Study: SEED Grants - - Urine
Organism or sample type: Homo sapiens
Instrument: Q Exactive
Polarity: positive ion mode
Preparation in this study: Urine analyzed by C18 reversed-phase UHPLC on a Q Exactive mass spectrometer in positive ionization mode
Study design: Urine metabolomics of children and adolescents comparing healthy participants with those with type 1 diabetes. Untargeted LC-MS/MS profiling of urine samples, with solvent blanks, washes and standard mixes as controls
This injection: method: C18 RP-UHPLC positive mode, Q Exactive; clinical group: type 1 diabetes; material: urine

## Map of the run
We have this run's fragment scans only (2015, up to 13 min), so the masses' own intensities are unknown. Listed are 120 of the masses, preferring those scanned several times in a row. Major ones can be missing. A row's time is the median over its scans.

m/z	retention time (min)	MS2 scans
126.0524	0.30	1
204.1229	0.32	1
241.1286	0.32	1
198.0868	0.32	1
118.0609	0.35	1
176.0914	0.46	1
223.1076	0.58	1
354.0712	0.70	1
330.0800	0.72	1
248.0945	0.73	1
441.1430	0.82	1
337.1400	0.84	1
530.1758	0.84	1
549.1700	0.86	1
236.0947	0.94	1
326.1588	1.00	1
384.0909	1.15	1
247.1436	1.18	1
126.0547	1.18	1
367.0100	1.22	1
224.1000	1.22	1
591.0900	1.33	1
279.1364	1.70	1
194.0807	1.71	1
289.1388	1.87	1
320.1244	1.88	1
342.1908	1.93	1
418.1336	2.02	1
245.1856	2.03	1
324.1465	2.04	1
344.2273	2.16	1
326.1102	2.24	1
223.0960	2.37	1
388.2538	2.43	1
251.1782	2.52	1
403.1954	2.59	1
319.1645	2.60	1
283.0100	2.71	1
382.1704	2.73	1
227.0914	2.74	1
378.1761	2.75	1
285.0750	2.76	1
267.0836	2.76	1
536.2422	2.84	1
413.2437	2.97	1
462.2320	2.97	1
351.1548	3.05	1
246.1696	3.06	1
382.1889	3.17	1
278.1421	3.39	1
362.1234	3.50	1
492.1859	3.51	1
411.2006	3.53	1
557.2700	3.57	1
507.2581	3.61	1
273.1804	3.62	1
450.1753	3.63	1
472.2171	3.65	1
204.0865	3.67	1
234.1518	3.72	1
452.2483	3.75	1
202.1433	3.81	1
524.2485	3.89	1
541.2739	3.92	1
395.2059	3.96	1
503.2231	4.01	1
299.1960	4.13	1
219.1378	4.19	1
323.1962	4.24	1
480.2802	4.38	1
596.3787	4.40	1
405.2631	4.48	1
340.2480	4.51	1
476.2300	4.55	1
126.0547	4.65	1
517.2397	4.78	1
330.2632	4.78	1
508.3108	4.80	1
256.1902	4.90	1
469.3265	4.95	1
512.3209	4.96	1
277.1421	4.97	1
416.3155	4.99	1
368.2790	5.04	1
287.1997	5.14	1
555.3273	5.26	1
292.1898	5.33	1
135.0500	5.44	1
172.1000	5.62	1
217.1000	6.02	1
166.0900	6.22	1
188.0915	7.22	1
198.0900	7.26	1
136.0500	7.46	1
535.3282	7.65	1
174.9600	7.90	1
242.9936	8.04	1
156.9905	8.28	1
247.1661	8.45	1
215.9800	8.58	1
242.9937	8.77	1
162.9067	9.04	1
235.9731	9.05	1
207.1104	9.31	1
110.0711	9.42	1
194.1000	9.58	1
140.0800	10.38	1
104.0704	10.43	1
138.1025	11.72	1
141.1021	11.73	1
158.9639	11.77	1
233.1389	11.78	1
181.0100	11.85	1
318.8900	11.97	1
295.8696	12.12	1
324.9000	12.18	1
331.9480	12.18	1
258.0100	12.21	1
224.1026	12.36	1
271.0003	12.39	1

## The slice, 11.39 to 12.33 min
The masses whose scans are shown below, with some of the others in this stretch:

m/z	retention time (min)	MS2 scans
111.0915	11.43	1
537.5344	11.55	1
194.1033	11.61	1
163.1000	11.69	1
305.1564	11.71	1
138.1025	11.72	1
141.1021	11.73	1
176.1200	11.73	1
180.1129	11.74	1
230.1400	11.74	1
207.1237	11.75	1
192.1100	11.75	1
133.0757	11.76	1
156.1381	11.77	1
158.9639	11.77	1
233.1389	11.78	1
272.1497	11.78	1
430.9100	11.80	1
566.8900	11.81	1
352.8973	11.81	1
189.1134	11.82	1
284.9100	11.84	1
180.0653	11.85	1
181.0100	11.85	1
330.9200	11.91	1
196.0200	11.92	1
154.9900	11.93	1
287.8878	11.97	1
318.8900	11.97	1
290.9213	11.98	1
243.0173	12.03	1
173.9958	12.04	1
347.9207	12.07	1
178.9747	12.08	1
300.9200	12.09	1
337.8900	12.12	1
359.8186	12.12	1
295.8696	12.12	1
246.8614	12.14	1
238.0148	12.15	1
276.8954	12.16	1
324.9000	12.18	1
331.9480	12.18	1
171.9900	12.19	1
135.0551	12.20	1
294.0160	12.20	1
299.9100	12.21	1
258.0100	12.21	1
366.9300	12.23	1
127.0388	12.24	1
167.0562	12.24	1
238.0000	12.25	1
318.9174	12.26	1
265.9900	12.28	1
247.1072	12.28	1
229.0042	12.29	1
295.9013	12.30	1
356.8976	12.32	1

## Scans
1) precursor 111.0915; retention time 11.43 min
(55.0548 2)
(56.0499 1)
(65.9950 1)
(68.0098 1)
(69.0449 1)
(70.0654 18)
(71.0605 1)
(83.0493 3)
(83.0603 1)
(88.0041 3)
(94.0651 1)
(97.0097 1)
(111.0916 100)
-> The ion is C6H11N2+.
Peaks:
  55.0548: C4H7+
  56.0499: C3H6N+
  69.0449: C3H5N2+
  70.0654: C4H8N+
  71.0605: C3H7N2+
  83.0603: C4H7N2+
  94.0651: C6H8N+
  111.0916: C6H11N2+ precursor

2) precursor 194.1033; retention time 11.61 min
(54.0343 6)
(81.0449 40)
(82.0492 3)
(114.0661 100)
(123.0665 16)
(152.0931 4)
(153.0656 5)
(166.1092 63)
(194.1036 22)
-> The ion is C8H12N5O+.
Peaks:
  54.0343: C3H4N+
  81.0449: C4H5N2+
  114.0661: C4H8N3O+
  123.0665: C5H7N4+
  152.0931: C6H10N5+
  166.1092: C7H12N5+
  194.1036: C8H12N5O+ precursor

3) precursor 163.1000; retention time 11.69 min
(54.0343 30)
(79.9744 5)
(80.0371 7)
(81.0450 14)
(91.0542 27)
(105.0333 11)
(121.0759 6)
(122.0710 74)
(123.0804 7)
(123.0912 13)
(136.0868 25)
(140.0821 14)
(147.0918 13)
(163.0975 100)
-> The ion is C8H11N4+.
Peaks:
  54.0343: C3H4N+
  81.0450: C4H5N2+
  121.0759: C7H9N2+
  122.0710: C6H8N3+
  123.0912: C7H11N2+
  136.0868: C7H10N3+
  163.0975: C8H11N4+ precursor

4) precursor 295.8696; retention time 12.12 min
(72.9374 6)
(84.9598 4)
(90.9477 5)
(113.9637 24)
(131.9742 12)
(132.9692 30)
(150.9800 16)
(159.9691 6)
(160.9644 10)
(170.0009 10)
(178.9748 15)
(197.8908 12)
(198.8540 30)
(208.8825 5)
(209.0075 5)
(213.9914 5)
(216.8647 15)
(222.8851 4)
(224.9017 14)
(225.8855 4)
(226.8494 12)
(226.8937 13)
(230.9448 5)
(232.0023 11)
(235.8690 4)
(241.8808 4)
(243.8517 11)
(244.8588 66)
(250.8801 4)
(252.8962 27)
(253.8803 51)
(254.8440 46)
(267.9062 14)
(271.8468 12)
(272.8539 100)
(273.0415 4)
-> Reads as inorganic or metal-containing ion.

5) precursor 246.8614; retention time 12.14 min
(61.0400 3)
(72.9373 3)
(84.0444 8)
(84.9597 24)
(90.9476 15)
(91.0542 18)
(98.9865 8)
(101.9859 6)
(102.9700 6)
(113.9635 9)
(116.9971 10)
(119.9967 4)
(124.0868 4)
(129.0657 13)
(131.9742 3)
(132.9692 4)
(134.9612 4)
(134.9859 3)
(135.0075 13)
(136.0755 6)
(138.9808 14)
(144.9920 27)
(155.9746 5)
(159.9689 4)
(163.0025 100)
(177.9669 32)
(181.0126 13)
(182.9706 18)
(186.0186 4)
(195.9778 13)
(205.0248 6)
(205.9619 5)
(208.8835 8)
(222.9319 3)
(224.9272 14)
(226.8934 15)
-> Reads as inorganic or metal-containing ion.

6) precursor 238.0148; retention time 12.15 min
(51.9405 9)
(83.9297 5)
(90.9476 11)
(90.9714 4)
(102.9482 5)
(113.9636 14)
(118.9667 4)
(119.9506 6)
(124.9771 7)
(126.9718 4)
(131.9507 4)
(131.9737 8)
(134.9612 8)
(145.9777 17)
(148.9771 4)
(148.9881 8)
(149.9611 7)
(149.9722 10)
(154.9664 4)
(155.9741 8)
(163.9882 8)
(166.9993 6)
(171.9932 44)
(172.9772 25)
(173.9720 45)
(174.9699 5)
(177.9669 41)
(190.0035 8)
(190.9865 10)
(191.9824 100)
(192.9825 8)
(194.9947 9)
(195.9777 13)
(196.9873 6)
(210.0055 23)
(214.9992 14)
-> Reads as inorganic or metal-containing ion.

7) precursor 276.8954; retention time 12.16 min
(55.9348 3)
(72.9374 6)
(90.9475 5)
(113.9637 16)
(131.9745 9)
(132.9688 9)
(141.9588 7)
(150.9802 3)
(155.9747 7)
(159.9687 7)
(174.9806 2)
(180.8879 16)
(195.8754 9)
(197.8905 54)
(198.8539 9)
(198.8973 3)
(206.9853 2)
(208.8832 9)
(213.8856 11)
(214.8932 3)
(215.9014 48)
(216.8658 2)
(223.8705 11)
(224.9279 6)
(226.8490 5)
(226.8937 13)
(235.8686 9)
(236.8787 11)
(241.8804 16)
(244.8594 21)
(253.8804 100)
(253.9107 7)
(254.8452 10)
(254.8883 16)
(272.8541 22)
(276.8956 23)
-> Reads as inorganic or metal-containing ion.

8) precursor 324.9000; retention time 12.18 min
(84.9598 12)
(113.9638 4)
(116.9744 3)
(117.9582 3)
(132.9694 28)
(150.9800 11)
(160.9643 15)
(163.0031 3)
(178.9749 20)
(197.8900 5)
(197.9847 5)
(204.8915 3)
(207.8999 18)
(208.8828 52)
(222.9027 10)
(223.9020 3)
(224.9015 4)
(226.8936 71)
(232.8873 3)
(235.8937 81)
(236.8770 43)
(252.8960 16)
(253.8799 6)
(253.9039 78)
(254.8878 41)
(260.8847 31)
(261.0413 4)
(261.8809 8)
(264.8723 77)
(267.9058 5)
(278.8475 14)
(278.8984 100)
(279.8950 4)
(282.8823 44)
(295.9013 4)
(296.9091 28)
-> Reads as inorganic or metal-containing ion.

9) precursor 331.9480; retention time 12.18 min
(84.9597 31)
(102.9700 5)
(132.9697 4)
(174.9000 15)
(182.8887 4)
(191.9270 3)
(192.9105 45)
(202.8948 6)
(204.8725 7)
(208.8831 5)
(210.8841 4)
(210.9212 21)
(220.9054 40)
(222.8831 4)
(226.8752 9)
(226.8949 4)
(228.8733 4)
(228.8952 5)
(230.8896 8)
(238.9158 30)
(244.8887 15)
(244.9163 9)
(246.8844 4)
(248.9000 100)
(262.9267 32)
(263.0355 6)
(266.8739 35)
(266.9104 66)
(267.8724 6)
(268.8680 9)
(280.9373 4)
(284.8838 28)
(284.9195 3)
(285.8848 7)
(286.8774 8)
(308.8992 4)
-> Reads as inorganic or metal-containing ion.

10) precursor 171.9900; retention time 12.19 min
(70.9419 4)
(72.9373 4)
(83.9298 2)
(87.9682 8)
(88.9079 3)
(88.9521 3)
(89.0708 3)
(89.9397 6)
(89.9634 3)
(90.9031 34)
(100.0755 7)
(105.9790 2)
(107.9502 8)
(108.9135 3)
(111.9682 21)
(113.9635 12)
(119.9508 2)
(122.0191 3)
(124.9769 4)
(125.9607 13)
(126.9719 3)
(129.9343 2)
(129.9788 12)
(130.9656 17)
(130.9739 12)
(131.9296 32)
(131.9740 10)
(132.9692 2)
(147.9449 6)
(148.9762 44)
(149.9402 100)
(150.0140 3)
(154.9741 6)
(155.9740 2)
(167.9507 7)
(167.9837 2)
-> Reads as inorganic or metal-containing ion.

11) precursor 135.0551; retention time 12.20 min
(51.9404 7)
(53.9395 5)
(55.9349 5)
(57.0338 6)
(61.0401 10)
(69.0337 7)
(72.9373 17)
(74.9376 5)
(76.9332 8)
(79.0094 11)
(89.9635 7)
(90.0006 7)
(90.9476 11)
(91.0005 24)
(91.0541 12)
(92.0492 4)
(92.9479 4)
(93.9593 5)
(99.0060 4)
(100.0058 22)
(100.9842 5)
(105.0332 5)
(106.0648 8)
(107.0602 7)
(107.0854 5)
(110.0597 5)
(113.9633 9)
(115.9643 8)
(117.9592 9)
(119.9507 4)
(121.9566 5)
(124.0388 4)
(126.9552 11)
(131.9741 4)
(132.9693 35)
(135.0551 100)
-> Tentative composition C7H7N2O+. The call may need more than this one scan.

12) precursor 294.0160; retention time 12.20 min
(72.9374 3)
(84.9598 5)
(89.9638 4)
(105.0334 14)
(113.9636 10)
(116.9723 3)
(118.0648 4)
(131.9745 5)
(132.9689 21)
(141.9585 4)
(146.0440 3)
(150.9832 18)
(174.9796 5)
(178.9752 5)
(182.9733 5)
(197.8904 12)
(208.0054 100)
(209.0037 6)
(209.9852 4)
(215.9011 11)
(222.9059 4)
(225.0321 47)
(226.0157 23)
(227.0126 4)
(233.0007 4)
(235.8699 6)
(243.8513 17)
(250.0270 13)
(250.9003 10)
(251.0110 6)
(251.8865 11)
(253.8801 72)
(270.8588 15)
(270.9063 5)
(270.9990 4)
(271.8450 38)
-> Reads as inorganic or metal-containing ion.

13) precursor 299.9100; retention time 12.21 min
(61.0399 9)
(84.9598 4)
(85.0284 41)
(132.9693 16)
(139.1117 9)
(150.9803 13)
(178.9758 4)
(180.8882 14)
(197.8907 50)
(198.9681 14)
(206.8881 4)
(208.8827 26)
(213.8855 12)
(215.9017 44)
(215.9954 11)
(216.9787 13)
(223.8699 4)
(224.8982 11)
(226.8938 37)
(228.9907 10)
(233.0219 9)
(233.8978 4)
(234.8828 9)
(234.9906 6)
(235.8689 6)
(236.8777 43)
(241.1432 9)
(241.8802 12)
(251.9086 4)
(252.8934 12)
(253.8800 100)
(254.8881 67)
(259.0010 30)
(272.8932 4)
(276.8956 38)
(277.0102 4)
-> Reads as inorganic or metal-containing ion.

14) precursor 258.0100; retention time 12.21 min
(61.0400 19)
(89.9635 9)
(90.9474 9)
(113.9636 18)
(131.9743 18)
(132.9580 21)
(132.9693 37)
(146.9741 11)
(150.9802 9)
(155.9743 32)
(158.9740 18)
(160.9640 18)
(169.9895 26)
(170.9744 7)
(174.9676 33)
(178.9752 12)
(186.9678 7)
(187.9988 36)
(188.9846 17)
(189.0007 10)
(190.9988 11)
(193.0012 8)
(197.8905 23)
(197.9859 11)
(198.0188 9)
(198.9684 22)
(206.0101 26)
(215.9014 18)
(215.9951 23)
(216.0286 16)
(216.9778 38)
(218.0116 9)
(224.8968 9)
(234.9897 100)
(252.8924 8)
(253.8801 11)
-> Reads as inorganic or metal-containing ion.

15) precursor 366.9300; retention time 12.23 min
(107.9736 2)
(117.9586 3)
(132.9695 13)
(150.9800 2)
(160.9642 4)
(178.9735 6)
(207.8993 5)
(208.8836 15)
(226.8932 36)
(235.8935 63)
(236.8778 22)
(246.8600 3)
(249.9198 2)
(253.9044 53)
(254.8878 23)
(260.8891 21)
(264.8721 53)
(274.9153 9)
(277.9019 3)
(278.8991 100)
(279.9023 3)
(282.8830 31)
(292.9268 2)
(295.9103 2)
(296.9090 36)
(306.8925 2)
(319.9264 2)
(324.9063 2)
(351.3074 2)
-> Reads as inorganic or metal-containing ion.

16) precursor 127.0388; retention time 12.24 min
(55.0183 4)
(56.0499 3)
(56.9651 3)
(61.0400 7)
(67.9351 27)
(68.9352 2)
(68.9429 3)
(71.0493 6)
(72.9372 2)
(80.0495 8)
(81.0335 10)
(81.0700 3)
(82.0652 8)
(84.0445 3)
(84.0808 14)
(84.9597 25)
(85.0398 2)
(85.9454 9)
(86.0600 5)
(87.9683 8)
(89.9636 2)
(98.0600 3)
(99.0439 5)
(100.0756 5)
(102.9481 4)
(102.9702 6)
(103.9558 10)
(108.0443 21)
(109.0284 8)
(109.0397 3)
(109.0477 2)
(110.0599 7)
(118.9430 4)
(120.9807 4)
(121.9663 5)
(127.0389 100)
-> Neutral losses: H2O to 109.0284, CO to 99.0439, CH2O2 to 81.0335. By mass alone: 109.0284 C6H5O2+, 99.0439 C5H7O2+, 85.0398 C3H5N2O+, 81.0335 C5H5O+, 71.0493 C4H7O+, 55.0183 C3H3O+. No confident formula. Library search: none.

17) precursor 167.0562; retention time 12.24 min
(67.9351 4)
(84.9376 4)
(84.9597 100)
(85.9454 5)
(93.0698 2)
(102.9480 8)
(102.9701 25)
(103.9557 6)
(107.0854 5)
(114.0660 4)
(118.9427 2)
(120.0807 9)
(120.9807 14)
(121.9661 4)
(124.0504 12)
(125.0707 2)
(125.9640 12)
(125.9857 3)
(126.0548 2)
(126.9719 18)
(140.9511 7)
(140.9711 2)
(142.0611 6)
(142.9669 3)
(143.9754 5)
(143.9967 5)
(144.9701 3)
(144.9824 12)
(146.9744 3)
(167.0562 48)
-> Likely formula C6H6N4O2 ([M+H]+, ion C6H7N4O2+). Some main peaks are unassigned, so the spectrum may be mixed.

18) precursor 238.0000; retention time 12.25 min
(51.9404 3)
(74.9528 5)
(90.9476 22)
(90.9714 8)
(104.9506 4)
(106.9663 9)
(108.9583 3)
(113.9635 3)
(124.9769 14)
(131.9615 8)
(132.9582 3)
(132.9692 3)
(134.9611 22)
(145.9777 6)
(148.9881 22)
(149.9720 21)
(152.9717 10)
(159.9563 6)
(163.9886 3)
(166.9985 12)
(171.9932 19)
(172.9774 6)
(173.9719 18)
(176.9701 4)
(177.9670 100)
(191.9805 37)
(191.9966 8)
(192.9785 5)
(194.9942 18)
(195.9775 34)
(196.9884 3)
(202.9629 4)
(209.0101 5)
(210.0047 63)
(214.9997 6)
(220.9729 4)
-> Reads as inorganic or metal-containing ion.

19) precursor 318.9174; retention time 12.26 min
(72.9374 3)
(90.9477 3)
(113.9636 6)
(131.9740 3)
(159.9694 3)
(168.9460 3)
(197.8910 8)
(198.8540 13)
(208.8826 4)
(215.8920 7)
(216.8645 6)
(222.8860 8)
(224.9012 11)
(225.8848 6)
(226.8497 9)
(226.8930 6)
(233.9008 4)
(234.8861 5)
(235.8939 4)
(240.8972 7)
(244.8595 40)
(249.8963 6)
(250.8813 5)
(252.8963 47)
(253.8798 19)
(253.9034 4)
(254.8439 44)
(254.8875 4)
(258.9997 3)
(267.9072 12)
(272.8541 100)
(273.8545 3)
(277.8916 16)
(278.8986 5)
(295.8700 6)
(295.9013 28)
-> Reads as inorganic or metal-containing ion.

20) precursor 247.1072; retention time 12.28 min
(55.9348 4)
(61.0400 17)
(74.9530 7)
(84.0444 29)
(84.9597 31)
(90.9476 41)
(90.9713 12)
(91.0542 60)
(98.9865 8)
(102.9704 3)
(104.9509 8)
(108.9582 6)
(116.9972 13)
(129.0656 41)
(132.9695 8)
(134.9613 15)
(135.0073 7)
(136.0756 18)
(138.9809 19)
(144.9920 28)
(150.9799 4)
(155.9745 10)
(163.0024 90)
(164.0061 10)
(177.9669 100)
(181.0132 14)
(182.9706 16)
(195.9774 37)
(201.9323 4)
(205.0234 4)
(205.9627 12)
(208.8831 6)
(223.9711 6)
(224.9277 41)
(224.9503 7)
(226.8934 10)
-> The ion is C13H15N2O3+. Some main peaks are unassigned, so the spectrum may be mixed.

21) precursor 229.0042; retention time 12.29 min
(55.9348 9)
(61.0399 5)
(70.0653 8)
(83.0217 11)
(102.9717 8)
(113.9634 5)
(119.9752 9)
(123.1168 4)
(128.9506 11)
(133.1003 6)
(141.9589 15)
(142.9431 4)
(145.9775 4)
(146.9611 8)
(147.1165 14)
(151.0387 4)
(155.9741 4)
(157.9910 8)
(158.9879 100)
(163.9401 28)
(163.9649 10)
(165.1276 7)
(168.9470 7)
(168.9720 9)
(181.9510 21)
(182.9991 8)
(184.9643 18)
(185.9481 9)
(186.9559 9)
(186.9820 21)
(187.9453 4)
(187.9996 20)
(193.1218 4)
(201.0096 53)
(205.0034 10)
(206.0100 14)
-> Neutral losses: CO to 201.0096. No confident formula. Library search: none.

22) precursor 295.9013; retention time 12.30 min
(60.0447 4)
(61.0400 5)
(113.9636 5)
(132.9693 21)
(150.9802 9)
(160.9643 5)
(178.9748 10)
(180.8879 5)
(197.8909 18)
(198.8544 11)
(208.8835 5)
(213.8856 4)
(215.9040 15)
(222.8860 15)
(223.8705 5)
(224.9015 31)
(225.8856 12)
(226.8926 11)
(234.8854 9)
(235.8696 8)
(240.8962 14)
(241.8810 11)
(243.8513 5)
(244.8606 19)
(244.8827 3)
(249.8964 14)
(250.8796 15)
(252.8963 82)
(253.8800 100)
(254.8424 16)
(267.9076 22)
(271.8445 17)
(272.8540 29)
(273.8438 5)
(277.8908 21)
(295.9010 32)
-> Reads as inorganic or metal-containing ion.

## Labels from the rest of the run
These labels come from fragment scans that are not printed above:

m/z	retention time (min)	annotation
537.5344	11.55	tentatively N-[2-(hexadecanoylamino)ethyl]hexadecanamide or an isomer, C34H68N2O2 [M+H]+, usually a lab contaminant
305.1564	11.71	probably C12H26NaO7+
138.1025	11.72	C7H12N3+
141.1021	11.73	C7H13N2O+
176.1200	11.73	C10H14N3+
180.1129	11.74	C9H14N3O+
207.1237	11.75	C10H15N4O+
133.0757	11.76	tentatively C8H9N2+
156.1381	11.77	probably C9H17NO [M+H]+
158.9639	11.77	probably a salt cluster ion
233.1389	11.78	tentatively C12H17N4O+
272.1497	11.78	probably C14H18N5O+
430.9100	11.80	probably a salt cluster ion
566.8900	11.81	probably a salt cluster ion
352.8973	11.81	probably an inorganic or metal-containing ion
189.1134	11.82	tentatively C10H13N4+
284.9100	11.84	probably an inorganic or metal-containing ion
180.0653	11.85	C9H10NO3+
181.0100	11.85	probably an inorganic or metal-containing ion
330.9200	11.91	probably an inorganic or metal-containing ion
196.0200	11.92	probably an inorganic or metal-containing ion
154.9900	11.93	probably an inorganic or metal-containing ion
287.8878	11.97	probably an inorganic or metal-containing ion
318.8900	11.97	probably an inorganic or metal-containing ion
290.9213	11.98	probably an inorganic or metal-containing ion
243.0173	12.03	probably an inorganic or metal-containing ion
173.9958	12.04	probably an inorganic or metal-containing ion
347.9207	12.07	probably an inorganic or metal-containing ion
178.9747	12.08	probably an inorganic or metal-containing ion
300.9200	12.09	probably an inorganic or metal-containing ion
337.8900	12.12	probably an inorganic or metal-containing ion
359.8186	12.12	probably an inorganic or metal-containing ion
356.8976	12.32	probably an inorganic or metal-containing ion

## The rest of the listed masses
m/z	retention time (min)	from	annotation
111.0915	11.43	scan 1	C6H11N2+
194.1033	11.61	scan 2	C8H12N5O+
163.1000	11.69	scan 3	C8H11N4+
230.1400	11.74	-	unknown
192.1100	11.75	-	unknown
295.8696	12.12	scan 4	probably an inorganic or metal-containing ion
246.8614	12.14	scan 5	probably an inorganic or metal-containing ion
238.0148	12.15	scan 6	probably an inorganic or metal-containing ion
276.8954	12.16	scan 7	probably an inorganic or metal-containing ion
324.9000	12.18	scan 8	probably an inorganic or metal-containing ion
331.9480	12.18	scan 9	probably an inorganic or metal-containing ion
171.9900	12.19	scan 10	probably an inorganic or metal-containing ion
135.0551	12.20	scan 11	tentatively C7H7N2O+
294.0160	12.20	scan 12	probably an inorganic or metal-containing ion
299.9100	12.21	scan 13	probably an inorganic or metal-containing ion
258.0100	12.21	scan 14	probably an inorganic or metal-containing ion
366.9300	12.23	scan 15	probably an inorganic or metal-containing ion
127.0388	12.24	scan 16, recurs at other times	unknown (perhaps background, or a peak's tail)
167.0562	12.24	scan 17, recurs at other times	probably C6H6N4O2 [M+H]+ (the spectrum may be mixed) (perhaps background, or a peak's tail)
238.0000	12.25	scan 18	probably an inorganic or metal-containing ion
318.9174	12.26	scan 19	probably an inorganic or metal-containing ion
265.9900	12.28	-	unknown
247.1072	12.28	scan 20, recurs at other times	probably C13H15N2O3+ (the spectrum may be mixed) (perhaps background, or a peak's tail)
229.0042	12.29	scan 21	unknown
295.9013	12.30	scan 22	probably an inorganic or metal-containing ion